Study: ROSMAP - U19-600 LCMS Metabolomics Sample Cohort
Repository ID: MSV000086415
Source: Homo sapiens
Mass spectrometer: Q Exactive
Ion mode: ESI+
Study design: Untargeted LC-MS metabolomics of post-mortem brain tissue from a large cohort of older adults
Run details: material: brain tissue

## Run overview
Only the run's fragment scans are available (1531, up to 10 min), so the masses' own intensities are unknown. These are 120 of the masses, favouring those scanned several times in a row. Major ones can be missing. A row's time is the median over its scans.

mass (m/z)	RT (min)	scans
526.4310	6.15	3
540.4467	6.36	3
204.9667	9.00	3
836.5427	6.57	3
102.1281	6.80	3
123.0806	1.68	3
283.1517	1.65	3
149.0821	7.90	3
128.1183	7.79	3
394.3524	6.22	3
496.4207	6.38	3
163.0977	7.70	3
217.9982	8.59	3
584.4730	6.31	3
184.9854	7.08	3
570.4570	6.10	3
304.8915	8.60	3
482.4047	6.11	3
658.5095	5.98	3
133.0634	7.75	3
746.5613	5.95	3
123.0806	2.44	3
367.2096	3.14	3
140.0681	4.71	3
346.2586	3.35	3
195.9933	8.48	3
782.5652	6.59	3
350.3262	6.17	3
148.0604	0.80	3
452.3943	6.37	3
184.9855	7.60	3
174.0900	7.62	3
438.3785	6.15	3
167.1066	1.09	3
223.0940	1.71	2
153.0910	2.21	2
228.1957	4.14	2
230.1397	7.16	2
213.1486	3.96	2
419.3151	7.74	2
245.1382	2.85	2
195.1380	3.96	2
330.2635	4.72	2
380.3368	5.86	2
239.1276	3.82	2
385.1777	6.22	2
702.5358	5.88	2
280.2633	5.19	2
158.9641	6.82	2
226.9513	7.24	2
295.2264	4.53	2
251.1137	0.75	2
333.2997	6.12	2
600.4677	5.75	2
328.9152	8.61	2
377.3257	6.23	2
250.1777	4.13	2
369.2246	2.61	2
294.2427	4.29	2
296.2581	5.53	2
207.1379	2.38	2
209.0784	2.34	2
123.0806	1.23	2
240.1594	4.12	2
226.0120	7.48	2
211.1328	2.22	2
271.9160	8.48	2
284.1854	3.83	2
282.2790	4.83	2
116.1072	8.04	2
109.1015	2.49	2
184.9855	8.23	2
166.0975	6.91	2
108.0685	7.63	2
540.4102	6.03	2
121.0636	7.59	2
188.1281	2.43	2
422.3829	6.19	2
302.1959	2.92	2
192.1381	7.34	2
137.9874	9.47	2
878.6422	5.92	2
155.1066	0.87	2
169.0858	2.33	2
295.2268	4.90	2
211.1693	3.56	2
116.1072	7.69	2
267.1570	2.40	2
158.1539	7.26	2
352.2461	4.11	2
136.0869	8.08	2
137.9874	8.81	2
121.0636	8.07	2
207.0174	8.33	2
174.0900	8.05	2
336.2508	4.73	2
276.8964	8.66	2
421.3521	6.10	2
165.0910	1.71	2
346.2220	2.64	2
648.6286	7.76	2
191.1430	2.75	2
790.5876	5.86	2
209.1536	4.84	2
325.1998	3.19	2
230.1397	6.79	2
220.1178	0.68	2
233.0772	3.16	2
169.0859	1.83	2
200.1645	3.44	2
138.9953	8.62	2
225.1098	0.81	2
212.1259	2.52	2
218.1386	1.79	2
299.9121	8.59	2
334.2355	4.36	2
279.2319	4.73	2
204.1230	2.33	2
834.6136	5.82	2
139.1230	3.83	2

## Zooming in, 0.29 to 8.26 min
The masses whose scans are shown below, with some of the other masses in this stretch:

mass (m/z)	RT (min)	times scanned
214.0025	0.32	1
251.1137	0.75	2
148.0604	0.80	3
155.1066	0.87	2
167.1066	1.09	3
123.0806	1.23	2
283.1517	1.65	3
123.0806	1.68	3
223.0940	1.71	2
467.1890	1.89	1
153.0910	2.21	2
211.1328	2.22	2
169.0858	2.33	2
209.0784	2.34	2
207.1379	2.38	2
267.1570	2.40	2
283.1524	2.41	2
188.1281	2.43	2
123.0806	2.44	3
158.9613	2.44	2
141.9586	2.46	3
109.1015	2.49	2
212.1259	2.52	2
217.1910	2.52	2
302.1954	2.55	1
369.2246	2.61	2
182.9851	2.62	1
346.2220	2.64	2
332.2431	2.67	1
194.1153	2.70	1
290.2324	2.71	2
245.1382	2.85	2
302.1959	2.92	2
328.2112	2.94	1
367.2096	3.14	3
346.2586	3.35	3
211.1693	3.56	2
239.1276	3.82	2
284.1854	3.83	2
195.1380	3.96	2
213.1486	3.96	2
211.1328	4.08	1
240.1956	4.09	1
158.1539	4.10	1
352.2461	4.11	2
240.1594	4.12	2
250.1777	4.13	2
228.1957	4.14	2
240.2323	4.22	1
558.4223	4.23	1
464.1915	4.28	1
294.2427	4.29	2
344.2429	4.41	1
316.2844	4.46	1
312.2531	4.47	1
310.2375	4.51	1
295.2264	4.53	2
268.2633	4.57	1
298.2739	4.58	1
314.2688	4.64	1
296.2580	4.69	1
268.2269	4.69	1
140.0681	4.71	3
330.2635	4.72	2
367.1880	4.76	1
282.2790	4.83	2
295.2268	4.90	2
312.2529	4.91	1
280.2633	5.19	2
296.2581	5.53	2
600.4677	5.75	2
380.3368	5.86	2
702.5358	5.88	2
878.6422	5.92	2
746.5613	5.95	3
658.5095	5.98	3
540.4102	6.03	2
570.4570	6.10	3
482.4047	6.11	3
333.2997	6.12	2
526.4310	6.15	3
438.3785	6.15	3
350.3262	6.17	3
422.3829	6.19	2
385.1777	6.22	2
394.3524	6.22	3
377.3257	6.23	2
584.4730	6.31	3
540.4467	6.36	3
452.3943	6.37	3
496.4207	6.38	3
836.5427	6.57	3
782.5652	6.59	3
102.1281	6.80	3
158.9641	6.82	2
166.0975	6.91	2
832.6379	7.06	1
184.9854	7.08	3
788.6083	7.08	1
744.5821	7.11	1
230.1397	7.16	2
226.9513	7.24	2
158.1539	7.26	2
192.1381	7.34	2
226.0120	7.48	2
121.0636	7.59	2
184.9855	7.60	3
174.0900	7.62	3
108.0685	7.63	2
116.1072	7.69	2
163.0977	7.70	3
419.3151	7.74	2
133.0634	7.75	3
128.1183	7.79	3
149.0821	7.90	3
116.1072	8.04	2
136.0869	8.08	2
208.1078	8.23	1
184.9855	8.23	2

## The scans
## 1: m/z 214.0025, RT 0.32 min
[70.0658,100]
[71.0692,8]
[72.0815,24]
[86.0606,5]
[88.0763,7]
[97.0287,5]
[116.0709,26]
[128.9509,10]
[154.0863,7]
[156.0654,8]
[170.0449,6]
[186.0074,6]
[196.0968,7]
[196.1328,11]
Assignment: Fragments with one fitting formula: 97.0287 C5H5O2+. No formula scored well. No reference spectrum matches.

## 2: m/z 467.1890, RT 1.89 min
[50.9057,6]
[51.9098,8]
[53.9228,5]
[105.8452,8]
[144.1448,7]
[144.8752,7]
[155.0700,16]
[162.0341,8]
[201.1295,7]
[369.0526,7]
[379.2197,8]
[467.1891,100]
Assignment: Ion formula C21H32NaO10+; adduct and structure open. Another ion of the same compound would help confirm this.

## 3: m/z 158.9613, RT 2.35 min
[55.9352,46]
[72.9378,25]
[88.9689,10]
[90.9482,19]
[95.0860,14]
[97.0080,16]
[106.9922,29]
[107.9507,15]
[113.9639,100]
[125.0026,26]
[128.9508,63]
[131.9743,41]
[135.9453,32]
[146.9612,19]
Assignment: Likely inorganic or metal-containing ion. Estimated probability 0.80.

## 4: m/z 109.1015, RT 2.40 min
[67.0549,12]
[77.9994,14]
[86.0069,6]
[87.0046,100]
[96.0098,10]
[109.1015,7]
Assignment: Ion formula C8H13+; adduct and structure open. A better scan would help confirm this. Some main peaks are unassigned, so the spectrum may be mixed.

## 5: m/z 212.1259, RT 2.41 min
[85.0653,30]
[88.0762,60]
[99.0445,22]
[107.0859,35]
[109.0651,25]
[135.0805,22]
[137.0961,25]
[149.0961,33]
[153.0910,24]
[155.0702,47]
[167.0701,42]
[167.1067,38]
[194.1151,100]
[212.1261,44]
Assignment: Losses from the precursor: H2O to 194.1151. Fragments with one fitting formula: 88.0762 C4H10NO+, 85.0653 C5H9O+. Tentative formulas, best first: C9H19NNaO3+ 0.09. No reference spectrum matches.

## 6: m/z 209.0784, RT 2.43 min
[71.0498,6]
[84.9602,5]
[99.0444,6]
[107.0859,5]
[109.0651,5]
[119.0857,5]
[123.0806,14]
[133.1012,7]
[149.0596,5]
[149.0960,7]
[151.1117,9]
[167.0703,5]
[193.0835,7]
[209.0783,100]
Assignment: C9H14NaO4+; most likely C9H14O4 as [M+Na]+. No structure assigned. A better scan would help confirm this. Estimated probability 0.70.
Peak formulas, by exact mass:
  209.0783 C9H14NaO4+ precursor
  167.0703 C9H11O3+
  149.0596 C9H9O2+
  123.0806 C8H11O+ loss of CH3NaO3
  109.0651 C7H9O+
  107.0859 C8H11+
  99.0444 C5H7O2+
  71.0498 C4H7O+

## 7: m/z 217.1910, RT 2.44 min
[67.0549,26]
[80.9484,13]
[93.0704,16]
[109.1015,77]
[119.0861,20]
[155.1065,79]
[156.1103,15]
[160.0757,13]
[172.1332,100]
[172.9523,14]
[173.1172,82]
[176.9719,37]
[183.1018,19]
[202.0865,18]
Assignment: Ion formula probably C11H25N2O2+. Another ion of the same compound would help confirm this. Some main peaks are unassigned, so the spectrum may be mixed.

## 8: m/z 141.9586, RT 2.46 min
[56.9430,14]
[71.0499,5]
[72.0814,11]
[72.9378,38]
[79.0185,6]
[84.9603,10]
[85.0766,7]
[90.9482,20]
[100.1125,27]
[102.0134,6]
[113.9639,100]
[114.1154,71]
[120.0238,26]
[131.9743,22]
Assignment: Likely inorganic or metal-containing ion. Estimated probability 0.80.

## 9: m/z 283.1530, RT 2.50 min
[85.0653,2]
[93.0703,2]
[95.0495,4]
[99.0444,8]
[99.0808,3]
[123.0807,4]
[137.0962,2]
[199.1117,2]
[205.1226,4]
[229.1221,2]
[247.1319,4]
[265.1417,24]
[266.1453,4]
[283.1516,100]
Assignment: Losses from the precursor: 2 H2O to 247.1319, 3 H2O to 229.1221. Fragments with one fitting formula: 137.0962 C9H13O+, 123.0807 C8H11O+, 99.0808 C6H11O+, 99.0444 C5H7O2+, 95.0495 C6H7O+, 93.0703 C7H9+, 85.0653 C5H9O+. No formula scored well. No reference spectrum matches.

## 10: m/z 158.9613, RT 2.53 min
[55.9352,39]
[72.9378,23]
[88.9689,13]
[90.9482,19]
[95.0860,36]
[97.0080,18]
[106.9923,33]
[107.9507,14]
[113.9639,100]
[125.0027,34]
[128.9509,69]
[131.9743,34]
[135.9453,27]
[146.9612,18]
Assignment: Likely salt cluster ion. Estimated probability 0.80.

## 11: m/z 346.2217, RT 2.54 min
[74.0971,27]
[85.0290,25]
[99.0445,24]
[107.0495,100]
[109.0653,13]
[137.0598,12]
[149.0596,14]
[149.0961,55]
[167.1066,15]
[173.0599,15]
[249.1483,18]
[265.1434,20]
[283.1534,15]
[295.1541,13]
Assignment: Ion formula probably C17H32NO6+. A better scan would help confirm this. Estimated probability 0.71.
Peak formulas, by exact mass:
  265.1434 C15H21O4+
  249.1483 C15H21O3+
  173.0599 C11H9O2+
  167.1066 C10H15O2+
  149.0961 C10H13O+
  149.0596 C9H9O2+
  137.0598 C8H9O2+
  109.0653 C7H9O+
  107.0495 C7H7O+
  99.0445 C5H7O2+
  85.0290 C4H5O2+

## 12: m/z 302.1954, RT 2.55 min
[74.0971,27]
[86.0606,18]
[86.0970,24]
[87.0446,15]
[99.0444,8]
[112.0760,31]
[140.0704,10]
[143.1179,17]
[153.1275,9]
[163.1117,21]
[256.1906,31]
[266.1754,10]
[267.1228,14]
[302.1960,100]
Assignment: Ion formula probably C15H28NO5+. A better scan would help confirm this. Estimated probability 0.72.
Peak formulas, by exact mass:
  302.1960 C15H28NO5+ precursor
  266.1754 C15H24NO3+ loss of 2 H2O
  256.1906 C14H26NO3+ loss of CH2O2
  163.1117 C11H15O+
  153.1275 C10H17O+
  140.0704 C7H10NO2+
  112.0760 C6H10NO+
  99.0444 C5H7O2+
  87.0446 C4H7O2+
  86.0970 C5H12N+
  86.0606 C4H8NO+
  74.0971 C4H12N+

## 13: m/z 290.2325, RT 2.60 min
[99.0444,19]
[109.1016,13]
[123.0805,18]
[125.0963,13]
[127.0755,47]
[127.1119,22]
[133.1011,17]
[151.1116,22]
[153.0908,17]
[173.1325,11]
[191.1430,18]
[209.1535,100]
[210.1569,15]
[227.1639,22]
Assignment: Ion formula probably C15H32NO4+. Estimated probability 0.74.
Peak formulas, by exact mass:
  227.1639 C13H23O3+
  209.1535 C13H21O2+
  191.1430 C13H19O+
  173.1325 C13H17+
  153.0908 C9H13O2+
  151.1116 C10H15O+
  133.1011 C10H13+
  127.1119 C8H15O+
  127.0755 C7H11O2+
  125.0963 C8H13O+
  123.0805 C8H11O+
  109.1016 C8H13+
  99.0444 C5H7O2+

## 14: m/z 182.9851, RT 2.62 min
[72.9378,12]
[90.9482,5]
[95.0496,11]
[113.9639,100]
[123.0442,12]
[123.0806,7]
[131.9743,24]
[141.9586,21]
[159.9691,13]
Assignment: Likely inorganic or metal-containing ion. Estimated probability 0.80.

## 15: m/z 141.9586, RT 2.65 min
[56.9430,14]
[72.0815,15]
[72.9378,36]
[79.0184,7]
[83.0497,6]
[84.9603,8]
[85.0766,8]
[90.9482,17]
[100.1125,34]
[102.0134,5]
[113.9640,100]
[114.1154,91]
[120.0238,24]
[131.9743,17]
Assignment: Likely inorganic or metal-containing ion. Estimated probability 0.80.

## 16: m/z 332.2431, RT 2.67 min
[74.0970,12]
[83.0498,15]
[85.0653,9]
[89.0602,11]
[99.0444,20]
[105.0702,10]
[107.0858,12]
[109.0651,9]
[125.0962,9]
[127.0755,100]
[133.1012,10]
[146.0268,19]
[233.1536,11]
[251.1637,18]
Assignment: Ion formula probably C17H34NO5+. Estimated probability 0.54.
Peak formulas, by exact mass:
  251.1637 C15H23O3+
  233.1536 C15H21O2+
  133.1012 C10H13+
  127.0755 C7H11O2+
  125.0962 C8H13O+
  109.0651 C7H9O+
  107.0858 C8H11+
  105.0702 C8H9+
  99.0444 C5H7O2+
  85.0653 C5H9O+
  83.0498 C5H7O+

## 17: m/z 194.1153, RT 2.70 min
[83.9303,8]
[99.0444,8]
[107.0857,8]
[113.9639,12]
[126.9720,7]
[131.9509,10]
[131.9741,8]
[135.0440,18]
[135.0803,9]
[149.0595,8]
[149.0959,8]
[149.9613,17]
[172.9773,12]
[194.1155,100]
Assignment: Likely inorganic or metal-containing ion. A better scan would help confirm this. Estimated probability 0.78.

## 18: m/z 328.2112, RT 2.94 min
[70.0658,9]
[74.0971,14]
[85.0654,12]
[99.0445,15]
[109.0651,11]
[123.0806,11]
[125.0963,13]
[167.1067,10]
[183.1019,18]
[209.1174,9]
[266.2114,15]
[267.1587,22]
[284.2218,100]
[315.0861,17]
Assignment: Ion formula probably C17H30NO5+. Estimated probability 0.68.
Peak formulas, by exact mass:
  284.2218 C16H30NO3+ loss of CO2
  267.1587 C15H23O4+ loss of C2H7NO
  266.2114 C16H28NO2+ loss of CH2O3
  209.1174 C12H17O3+
  183.1019 C10H15O3+
  167.1067 C10H15O2+
  125.0963 C8H13O+
  123.0806 C8H11O+
  109.0651 C7H9O+
  99.0445 C5H7O2+
  85.0654 C5H9O+
  74.0971 C4H12N+
  70.0658 C4H8N+

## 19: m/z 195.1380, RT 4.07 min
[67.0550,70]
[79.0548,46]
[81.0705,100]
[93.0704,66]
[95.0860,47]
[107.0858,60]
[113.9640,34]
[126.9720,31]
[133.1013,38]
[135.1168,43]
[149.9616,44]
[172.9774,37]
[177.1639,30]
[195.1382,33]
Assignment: Ion formula C12H19O2+; adduct and structure open. Estimated probability 1.00.
Peak formulas, by exact mass:
  195.1382 C12H19O2+ precursor
  135.1168 C10H15+ loss of C2H4O2
  133.1013 C10H13+ loss of C2H6O2
  107.0858 C8H11+ loss of C4H8O2
  95.0860 C7H11+
  93.0704 C7H9+
  81.0705 C6H9+
  79.0548 C6H7+
  67.0550 C5H7+

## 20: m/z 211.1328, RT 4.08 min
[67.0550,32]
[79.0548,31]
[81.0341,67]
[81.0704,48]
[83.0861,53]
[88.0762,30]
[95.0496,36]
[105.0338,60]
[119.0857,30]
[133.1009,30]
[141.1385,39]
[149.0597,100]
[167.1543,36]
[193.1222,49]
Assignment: C12H19O3+; most likely C12H18O3 as [M+H]+. No structure assigned. Estimated probability 0.95.
Structure candidates for C12H18O3 [M+H]+, most likely first:
  2-furan-octanoic acid, O=C(O)CCCCCCCc1ccco1 (20%)
  other (80%)
Peak formulas, by exact mass:
  193.1222 C12H17O2+ loss of H2O
  149.0597 C9H9O2+
  133.1009 C10H13+ loss of C2H6O3
  119.0857 C9H11+ loss of C3H8O3
  105.0338 C7H5O+
  95.0496 C6H7O+
  83.0861 C6H11+
  81.0704 C6H9+
  81.0341 C5H5O+
  79.0548 C6H7+
  67.0550 C5H7+

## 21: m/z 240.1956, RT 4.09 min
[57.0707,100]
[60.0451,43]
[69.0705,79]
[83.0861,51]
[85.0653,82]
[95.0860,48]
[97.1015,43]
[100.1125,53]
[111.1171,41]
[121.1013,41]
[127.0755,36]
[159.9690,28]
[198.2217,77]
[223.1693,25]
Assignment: Ion formula C14H26NO2+; adduct and structure open. Estimated probability 0.93.
Peak formulas, by exact mass:
  223.1693 C14H23O2+ loss of NH3
  127.0755 C7H11O2+
  121.1013 C9H13+
  111.1171 C8H15+
  97.1015 C7H13+
  95.0860 C7H11+
  85.0653 C5H9O+
  83.0861 C6H11+
  69.0705 C5H9+
  57.0707 C4H9+

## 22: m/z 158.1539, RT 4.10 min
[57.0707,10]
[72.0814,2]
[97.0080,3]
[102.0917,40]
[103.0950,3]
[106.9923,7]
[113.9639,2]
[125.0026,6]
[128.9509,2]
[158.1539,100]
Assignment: Ion formula C9H20NO+; adduct and structure open. Estimated probability 1.00.
Peak formulas, by exact mass:
  158.1539 C9H20NO+ precursor
  102.0917 C5H12NO+ loss of C4H8
  72.0814 C4H10N+ loss of C5H10O
  57.0707 C4H9+

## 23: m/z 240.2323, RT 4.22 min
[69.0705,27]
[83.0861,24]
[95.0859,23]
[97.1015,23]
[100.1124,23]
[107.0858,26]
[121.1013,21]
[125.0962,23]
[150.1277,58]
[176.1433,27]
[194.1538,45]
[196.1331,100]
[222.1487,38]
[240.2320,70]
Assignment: Ion formula C15H30NO+; adduct and structure open. A better scan would help confirm this.

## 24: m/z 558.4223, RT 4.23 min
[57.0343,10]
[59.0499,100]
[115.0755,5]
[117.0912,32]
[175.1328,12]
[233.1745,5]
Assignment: Best structure, with high confidence: PPG (9), CC(O)COC(C)COC(C)COC(C)COC(C)COC(C)COC(C)COC(C)COC(C)CO (C27H56O10, [M+NH4]+). Estimated probability 0.95. Likely class: Organooxygen compounds.
Structure candidates for C27H56O10 [M+NH4]+, most likely first:
  PPG (9), CC(O)COC(C)COC(C)COC(C)COC(C)COC(C)COC(C)COC(C)COC(C)CO (95%)
  other (5%)
Peak formulas, by exact mass:
  233.1745 C12H25O4+
  175.1328 C9H19O3+
  117.0912 C6H13O2+
  115.0755 C6H11O2+
  59.0499 C3H7O+
  57.0343 C3H5O+

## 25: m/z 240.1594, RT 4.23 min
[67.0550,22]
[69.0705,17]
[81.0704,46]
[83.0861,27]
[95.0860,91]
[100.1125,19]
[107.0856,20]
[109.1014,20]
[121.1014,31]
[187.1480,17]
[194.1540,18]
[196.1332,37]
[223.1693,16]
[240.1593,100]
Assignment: Ion formula C13H22NO3+; adduct and structure open. Estimated probability 1.00.
Peak formulas, by exact mass:
  240.1593 C13H22NO3+ precursor
  196.1332 C11H18NO2+ loss of C2H4O
  194.1540 C12H20NO+ loss of CH2O2
  121.1014 C9H13+
  109.1014 C8H13+
  107.0856 C8H11+
  100.1125 C6H14N+
  95.0860 C7H11+
  83.0861 C6H11+
  81.0704 C6H9+
  69.0705 C5H9+
  67.0550 C5H7+

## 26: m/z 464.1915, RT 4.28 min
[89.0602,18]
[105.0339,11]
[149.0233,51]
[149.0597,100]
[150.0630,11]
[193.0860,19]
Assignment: C23H30NO9+; most likely C23H26O9 as [M+NH4]+. No structure assigned. Estimated probability 0.99. Likely class: Benzene and substituted derivatives.
Structure candidates for C23H26O9 [M+NH4]+, most likely first:
  O=C(OCCOCCOC(=O)c1ccccc1C(=O)OCCOCCO)c1ccccc1 (in silico) (23%)
  other (77%)
Peak formulas, by exact mass:
  193.0860 C11H13O3+
  149.0597 C9H9O2+
  149.0233 C8H5O3+
  105.0339 C7H5O+
  89.0602 C4H9O2+

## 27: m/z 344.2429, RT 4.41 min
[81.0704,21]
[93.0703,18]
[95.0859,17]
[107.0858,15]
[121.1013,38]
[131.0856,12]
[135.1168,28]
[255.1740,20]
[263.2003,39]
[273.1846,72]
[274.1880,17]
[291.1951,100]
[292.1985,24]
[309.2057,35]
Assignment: C18H34NO5+; most likely C18H30O5 as [M+NH4]+. No structure assigned. Estimated probability 0.99.
Peak formulas, by exact mass:
  309.2057 C18H29O4+ loss of H2O + NH3
  291.1951 C18H27O3+ loss of 2 H2O + NH3
  273.1846 C18H25O2+
  263.2003 C17H27O2+
  255.1740 C18H23O+
  135.1168 C10H15+
  131.0856 C10H11+
  121.1013 C9H13+
  107.0858 C8H11+
  95.0859 C7H11+
  93.0703 C7H9+
  81.0704 C6H9+

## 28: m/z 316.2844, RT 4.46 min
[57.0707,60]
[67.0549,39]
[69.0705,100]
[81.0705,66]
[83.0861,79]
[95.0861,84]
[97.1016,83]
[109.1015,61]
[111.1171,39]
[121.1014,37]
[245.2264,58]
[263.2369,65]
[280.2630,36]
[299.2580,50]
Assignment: Ion formula C18H38NO3+; adduct and structure open. Estimated probability 1.00.
Peak formulas, by exact mass:
  299.2580 C18H35O3+ loss of NH3
  263.2369 C18H31O+ loss of 2 H2O + NH3
  245.2264 C18H29+
  121.1014 C9H13+
  111.1171 C8H15+
  109.1015 C8H13+
  97.1016 C7H13+
  95.0861 C7H11+
  83.0861 C6H11+
  81.0705 C6H9+
  69.0705 C5H9+
  67.0549 C5H7+
  57.0707 C4H9+

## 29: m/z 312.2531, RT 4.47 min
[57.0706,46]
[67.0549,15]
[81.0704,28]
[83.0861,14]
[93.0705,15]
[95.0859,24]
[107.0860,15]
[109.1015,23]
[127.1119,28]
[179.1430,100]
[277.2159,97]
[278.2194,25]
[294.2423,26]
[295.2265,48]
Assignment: Ion formula C18H34NO3+; adduct and structure open. Estimated probability 1.00.
Peak formulas, by exact mass:
  295.2265 C18H31O3+ loss of NH3
  277.2159 C18H29O2+ loss of H2O + NH3
  179.1430 C12H19O+
  127.1119 C8H15O+
  109.1015 C8H13+
  107.0860 C8H11+
  95.0859 C7H11+
  93.0705 C7H9+
  83.0861 C6H11+
  81.0704 C6H9+
  67.0549 C5H7+
  57.0706 C4H9+

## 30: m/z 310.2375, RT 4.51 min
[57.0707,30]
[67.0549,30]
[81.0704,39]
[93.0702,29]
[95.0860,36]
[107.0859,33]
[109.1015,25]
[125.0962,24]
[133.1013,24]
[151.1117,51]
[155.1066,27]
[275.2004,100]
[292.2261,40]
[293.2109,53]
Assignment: Ion formula C18H32NO3+; adduct and structure open. Estimated probability 1.00.
Peak formulas, by exact mass:
  293.2109 C18H29O3+ loss of NH3
  275.2004 C18H27O2+ loss of H2O + NH3
  155.1066 C9H15O2+
  151.1117 C10H15O+
  133.1013 C10H13+
  125.0962 C8H13O+
  109.1015 C8H13+
  107.0859 C8H11+
  95.0860 C7H11+
  93.0702 C7H9+
  81.0704 C6H9+
  67.0549 C5H7+
  57.0707 C4H9+

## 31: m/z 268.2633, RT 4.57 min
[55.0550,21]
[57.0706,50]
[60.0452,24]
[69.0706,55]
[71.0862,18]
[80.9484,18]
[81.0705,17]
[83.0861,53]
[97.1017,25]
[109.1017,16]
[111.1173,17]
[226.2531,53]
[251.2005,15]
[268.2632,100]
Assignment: Ion formula C17H34NO+; adduct and structure open. Estimated probability 1.00.
Structure candidates for C17H33NO [M+H]+, most likely first:
  N-[(E)-pentadec-2-enyl]acetamide, CCCCCCCCCCCCC=CCNC(C)=O (11%)
  other (89%)
Peak formulas, by exact mass:
  268.2632 C17H34NO+ precursor
  226.2531 C15H32N+ loss of C2H2O
  111.1173 C8H15+
  109.1017 C8H13+
  97.1017 C7H13+
  83.0861 C6H11+
  81.0705 C6H9+
  71.0862 C5H11+
  69.0706 C5H9+
  60.0452 C2H6NO+
  57.0706 C4H9+
  55.0550 C4H7+

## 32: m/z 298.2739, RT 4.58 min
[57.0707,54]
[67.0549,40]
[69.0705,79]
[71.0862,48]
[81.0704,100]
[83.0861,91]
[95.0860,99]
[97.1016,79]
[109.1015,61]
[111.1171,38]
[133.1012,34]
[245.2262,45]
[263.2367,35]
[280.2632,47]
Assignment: Ion formula C18H36NO2+; adduct and structure open. Estimated probability 1.00.
Peak formulas, by exact mass:
  280.2632 C18H34NO+ loss of H2O
  263.2367 C18H31O+ loss of H2O + NH3
  245.2262 C18H29+ loss of 2 H2O + NH3
  133.1012 C10H13+
  111.1171 C8H15+
  109.1015 C8H13+
  97.1016 C7H13+
  95.0860 C7H11+
  83.0861 C6H11+
  81.0704 C6H9+
  71.0862 C5H11+
  69.0705 C5H9+
  67.0549 C5H7+
  57.0707 C4H9+

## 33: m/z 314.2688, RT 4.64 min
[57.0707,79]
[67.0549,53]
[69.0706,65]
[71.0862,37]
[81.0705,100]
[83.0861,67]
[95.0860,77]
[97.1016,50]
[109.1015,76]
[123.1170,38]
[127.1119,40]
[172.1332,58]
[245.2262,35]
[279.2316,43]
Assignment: Ion formula C18H36NO3+; adduct and structure open. Estimated probability 1.00.
Peak formulas, by exact mass:
  279.2316 C18H31O2+ loss of H2O + NH3
  172.1332 C9H18NO2+
  127.1119 C8H15O+
  123.1170 C9H15+
  109.1015 C8H13+
  97.1016 C7H13+
  95.0860 C7H11+
  83.0861 C6H11+
  81.0705 C6H9+
  71.0862 C5H11+
  69.0706 C5H9+
  67.0549 C5H7+
  57.0707 C4H9+

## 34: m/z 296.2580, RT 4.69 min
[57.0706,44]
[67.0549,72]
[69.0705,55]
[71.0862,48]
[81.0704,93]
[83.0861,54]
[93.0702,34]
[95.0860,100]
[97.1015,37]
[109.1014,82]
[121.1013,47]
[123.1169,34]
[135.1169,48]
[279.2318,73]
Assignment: Ion formula C18H34NO2+; adduct and structure open. Estimated probability 0.99.
Peak formulas, by exact mass:
  279.2318 C18H31O2+ loss of NH3
  135.1169 C10H15+
  123.1169 C9H15+
  121.1013 C9H13+
  109.1014 C8H13+
  97.1015 C7H13+
  95.0860 C7H11+
  93.0702 C7H9+
  83.0861 C6H11+
  81.0704 C6H9+
  71.0862 C5H11+
  69.0705 C5H9+
  67.0549 C5H7+
  57.0706 C4H9+

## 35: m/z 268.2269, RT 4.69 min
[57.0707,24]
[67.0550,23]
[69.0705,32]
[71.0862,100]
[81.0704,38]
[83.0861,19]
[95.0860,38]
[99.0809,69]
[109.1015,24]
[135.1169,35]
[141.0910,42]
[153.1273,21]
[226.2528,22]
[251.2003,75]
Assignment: Ion formula C16H30NO2+; adduct and structure open. Estimated probability 0.96.
Peak formulas, by exact mass:
  251.2003 C16H27O2+ loss of NH3
  153.1273 C10H17O+
  141.0910 C8H13O2+
  135.1169 C10H15+
  109.1015 C8H13+
  99.0809 C6H11O+
  95.0860 C7H11+
  83.0861 C6H11+
  81.0704 C6H9+
  71.0862 C5H11+
  69.0705 C5H9+
  67.0550 C5H7+
  57.0707 C4H9+

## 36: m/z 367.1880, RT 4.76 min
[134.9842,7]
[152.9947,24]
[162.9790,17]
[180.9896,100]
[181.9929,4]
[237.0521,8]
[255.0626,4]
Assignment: C16H32O7P+; most likely C16H31O7P as [M+H]+. No structure assigned. Estimated probability 0.94. Likely class: Organic phosphonic acids and derivatives.
Structure candidates for C16H31O7P [M+H]+, most likely first:
  CCCCOC(=O)CC(C(=O)O)P(=O)(OCCCC)OCCCC (in silico) (7%)
  CCCCOC(=O)CC(C(=O)OCCCC)P(=O)(OCC)OCC (in silico) (5%)
  other (88%)
Peak formulas, by exact mass:
  255.0626 C8H16O7P+
  237.0521 C8H14O6P+
  180.9896 C4H6O6P+
  162.9790 C4H4O5P+
  152.9947 C3H6O5P+
  134.9842 C3H4O4P+

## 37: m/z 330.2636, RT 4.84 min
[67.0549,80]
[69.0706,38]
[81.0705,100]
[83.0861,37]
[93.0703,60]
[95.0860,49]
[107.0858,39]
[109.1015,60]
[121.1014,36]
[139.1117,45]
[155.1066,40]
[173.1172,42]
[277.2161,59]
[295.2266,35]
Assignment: C18H36NO4+; most likely C18H32O4 as [M+NH4]+. No structure assigned. Estimated probability 0.99.
Peak formulas, by exact mass:
  295.2266 C18H31O3+ loss of H2O + NH3
  277.2161 C18H29O2+ loss of 2 H2O + NH3
  173.1172 C9H17O3+
  155.1066 C9H15O2+
  139.1117 C9H15O+
  121.1014 C9H13+
  109.1015 C8H13+
  107.0858 C8H11+
  95.0860 C7H11+
  93.0703 C7H9+
  83.0861 C6H11+
  81.0705 C6H9+
  69.0706 C5H9+
  67.0549 C5H7+

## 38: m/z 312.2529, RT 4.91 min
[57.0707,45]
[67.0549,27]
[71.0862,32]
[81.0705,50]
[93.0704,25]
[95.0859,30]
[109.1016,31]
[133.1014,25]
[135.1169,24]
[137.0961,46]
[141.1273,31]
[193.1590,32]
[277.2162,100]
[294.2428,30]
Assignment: Ion formula C18H34NO3+; adduct and structure open. Estimated probability 1.00.
Peak formulas, by exact mass:
  294.2428 C18H32NO2+ loss of H2O
  277.2162 C18H29O2+ loss of H2O + NH3
  193.1590 C13H21O+
  141.1273 C9H17O+
  137.0961 C9H13O+
  135.1169 C10H15+
  133.1014 C10H13+
  109.1016 C8H13+
  95.0859 C7H11+
  93.0704 C7H9+
  81.0705 C6H9+
  71.0862 C5H11+
  67.0549 C5H7+
  57.0707 C4H9+

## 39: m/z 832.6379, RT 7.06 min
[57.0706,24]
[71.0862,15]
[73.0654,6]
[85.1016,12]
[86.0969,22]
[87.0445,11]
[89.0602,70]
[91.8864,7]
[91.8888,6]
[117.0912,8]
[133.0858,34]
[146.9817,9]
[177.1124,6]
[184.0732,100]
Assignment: Fragments with one fitting formula: 133.0858 C6H13O3+, 117.0912 C6H13O2+, 89.0602 C4H9O2+, 87.0445 C4H7O2+, 86.0969 C5H12N+, 85.1016 C6H13+, 73.0654 C4H9O+. Possible markers: 133.0858 (polyethylene glycol unit), 89.0602 (polyethylene glycol unit). No formula scored well. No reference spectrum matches.

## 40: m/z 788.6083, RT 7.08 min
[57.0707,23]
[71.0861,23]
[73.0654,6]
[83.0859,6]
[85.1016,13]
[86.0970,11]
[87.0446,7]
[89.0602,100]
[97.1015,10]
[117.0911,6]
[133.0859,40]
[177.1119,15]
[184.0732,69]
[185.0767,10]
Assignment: Fragments with one fitting formula: 133.0859 C6H13O3+, 117.0911 C6H13O2+, 97.1015 C7H13+, 89.0602 C4H9O2+, 87.0446 C4H7O2+, 86.0970 C5H12N+, 85.1016 C6H13+, 83.0859 C6H11+, 73.0654 C4H9O+. Possible markers: 133.0859 (polyethylene glycol unit), 89.0602 (polyethylene glycol unit). No formula scored well. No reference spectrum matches.

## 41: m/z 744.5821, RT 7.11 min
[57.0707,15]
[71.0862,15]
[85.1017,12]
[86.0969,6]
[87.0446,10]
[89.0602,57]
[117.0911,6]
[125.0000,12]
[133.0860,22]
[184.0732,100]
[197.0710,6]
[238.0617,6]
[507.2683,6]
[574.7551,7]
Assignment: Fragments with one fitting formula: 133.0860 C6H13O3+, 117.0911 C6H13O2+, 89.0602 C4H9O2+, 87.0446 C4H7O2+, 86.0969 C5H12N+, 85.1017 C6H13+. Possible markers: 133.0860 (polyethylene glycol unit), 89.0602 (polyethylene glycol unit). No formula scored well. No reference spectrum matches.

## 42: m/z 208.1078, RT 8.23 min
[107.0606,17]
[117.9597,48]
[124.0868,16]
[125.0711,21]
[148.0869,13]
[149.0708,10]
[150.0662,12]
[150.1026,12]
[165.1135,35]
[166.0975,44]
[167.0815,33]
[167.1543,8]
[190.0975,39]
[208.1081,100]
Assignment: Ion formula C10H14N3O2+; adduct and structure open. Estimated probability 0.92.
Peak formulas, by exact mass:
  208.1081 C10H14N3O2+ precursor
  190.0975 C10H12N3O+ loss of H2O
  167.0815 C8H11N2O2+ loss of C2H3N
  166.0975 C8H12N3O+ loss of C2H2O
  150.1026 C8H12N3+ loss of C2H2O2
  150.0662 C7H8N3O+ loss of C3H6O
  149.0708 C8H9N2O+ loss of C2H5NO
  148.0869 C8H10N3+ loss of C2H4O2
  125.0711 C6H9N2O+ loss of C4H5NO
  124.0868 C6H10N3+ loss of C4H4O2
  107.0606 C6H7N2+

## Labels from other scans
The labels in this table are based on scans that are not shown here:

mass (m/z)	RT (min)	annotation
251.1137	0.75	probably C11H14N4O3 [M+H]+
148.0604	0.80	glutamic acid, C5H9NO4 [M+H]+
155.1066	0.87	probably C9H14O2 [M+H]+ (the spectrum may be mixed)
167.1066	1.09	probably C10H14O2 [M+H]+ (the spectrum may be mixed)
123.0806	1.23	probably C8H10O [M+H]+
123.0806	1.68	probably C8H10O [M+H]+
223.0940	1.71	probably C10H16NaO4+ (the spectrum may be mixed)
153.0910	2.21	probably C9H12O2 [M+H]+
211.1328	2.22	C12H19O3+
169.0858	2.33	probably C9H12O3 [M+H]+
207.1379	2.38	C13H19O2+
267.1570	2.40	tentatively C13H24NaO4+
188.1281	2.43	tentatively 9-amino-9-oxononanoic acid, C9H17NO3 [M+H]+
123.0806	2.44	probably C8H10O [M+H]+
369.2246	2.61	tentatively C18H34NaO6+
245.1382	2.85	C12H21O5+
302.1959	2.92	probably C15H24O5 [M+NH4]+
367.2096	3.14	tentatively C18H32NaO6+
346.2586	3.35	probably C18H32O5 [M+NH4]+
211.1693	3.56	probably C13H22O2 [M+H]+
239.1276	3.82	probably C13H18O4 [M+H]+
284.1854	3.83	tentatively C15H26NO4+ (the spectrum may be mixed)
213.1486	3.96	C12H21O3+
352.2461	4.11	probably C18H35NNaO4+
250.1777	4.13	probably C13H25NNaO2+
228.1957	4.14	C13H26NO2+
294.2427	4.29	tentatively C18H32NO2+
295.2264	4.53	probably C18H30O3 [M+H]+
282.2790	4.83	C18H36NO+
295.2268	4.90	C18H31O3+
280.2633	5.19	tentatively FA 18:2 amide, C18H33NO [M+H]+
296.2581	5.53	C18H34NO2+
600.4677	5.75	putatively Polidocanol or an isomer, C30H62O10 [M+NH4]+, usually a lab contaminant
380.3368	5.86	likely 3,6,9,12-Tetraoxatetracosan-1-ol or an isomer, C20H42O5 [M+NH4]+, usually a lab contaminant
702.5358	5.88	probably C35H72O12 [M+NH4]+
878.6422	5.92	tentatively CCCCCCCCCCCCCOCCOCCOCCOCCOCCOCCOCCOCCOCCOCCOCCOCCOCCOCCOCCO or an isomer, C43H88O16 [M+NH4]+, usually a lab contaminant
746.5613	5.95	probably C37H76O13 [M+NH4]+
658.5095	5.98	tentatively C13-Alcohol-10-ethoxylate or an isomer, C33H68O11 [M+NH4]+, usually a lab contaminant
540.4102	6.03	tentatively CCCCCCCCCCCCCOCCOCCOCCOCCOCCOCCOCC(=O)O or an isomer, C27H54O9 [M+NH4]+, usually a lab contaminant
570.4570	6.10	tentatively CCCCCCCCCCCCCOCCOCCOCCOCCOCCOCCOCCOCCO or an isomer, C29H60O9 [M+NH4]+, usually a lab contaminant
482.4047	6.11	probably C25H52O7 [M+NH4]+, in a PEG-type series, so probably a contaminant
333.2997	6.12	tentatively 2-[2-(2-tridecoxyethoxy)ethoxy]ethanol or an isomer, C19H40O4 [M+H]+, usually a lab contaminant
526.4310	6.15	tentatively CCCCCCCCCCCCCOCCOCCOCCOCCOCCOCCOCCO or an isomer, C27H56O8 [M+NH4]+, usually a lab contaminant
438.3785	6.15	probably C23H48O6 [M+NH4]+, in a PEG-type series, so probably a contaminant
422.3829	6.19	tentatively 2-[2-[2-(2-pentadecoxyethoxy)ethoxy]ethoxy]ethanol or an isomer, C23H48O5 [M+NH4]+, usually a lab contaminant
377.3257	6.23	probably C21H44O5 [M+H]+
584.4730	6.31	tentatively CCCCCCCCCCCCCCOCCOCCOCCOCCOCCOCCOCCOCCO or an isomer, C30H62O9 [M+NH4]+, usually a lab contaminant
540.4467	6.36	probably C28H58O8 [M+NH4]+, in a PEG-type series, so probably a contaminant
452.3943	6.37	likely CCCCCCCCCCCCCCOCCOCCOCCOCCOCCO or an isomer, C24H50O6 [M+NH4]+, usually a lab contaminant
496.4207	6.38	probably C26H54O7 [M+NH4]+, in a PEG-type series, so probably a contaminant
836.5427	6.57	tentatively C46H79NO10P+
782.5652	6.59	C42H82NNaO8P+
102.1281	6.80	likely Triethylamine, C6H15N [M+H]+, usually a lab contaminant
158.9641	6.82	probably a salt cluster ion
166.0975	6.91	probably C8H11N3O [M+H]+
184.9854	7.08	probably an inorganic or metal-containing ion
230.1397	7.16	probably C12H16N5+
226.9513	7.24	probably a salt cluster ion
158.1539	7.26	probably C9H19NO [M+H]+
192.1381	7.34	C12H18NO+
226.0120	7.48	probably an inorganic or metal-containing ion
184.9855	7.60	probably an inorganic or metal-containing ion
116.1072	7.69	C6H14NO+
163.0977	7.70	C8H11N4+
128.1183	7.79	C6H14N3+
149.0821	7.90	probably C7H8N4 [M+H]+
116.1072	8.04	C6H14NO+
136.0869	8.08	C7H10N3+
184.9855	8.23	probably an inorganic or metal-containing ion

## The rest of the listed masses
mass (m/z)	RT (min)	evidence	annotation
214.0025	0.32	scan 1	unassigned
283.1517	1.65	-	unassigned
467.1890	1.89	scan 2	probably C21H32NaO10+
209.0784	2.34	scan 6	probably C9H14O4 [M+Na]+
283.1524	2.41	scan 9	unassigned
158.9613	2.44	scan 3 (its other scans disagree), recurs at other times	probably an inorganic or metal-containing ion (perhaps background, or a peak's tail)
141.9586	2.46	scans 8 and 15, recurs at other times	probably an inorganic or metal-containing ion (perhaps background, or a peak's tail)
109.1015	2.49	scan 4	probably C8H13+ (the spectrum may be mixed)
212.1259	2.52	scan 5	unassigned
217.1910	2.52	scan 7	tentatively C11H25N2O2+ (the spectrum may be mixed)
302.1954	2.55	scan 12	tentatively C15H28NO5+
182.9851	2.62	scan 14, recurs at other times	probably an inorganic or metal-containing ion (perhaps background, or a peak's tail)
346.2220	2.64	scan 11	tentatively C17H32NO6+
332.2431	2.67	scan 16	tentatively C17H34NO5+
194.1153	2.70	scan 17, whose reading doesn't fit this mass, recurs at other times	unassigned (perhaps background, or a peak's tail)
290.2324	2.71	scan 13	tentatively C15H32NO4+
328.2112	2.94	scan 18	tentatively C17H30NO5+
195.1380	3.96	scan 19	C12H19O2+
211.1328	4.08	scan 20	probably C12H18O3 [M+H]+
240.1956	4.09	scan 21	C14H26NO2+
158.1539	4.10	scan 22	C9H20NO+
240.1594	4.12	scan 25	C13H22NO3+
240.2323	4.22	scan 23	probably C15H30NO+
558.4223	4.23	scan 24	PPG (9), C27H56O10 [M+NH4]+, usually a lab contaminant
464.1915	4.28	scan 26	probably C23H26O9 [M+NH4]+
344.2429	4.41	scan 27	probably C18H30O5 [M+NH4]+
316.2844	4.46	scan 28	C18H38NO3+
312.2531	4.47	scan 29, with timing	probably [M+NH4]+ of the molecule that gives 295.2264 (C18H30O3)
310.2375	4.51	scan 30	C18H32NO3+
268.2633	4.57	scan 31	C17H34NO+
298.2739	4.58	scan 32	C18H36NO2+
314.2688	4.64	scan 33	C18H36NO3+
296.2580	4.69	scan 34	C18H34NO2+
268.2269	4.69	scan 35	C16H30NO2+
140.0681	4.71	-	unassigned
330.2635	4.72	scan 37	probably C18H32O4 [M+NH4]+
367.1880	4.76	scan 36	probably C16H31O7P [M+H]+
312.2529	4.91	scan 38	C18H34NO3+
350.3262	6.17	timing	probably [M+NH4]+ of the molecule that gives 333.2997 (tentatively 2-[2-(2-tridecoxyethoxy)ethoxy]ethanol or an isomer), usually a lab contaminant
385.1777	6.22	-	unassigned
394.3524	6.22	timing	probably [M+NH4]+ of the molecule that gives 377.3257 (C21H44O5)
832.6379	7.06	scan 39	unassigned
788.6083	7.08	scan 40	unassigned
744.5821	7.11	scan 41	unassigned
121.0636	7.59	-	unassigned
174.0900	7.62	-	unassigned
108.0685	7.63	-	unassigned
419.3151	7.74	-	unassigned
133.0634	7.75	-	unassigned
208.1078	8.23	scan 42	C10H14N3O2+

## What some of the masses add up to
- At 4.53 min, 2 masses probably come from one molecule, C18H30O3: 295.2264 [M+H]+ and 312.2531 [M+NH4]+.
- At 6.12 min, 2 masses probably come from one molecule, tentatively 2-[2-(2-tridecoxyethoxy)ethoxy]ethanol or an isomer (C19H40O4), usually a lab contaminant: 333.2997 [M+H]+ and 350.3262 [M+NH4]+.
- At 6.23 min, 2 masses probably come from one molecule, C21H44O5: 377.3257 [M+H]+ and 394.3524 [M+NH4]+.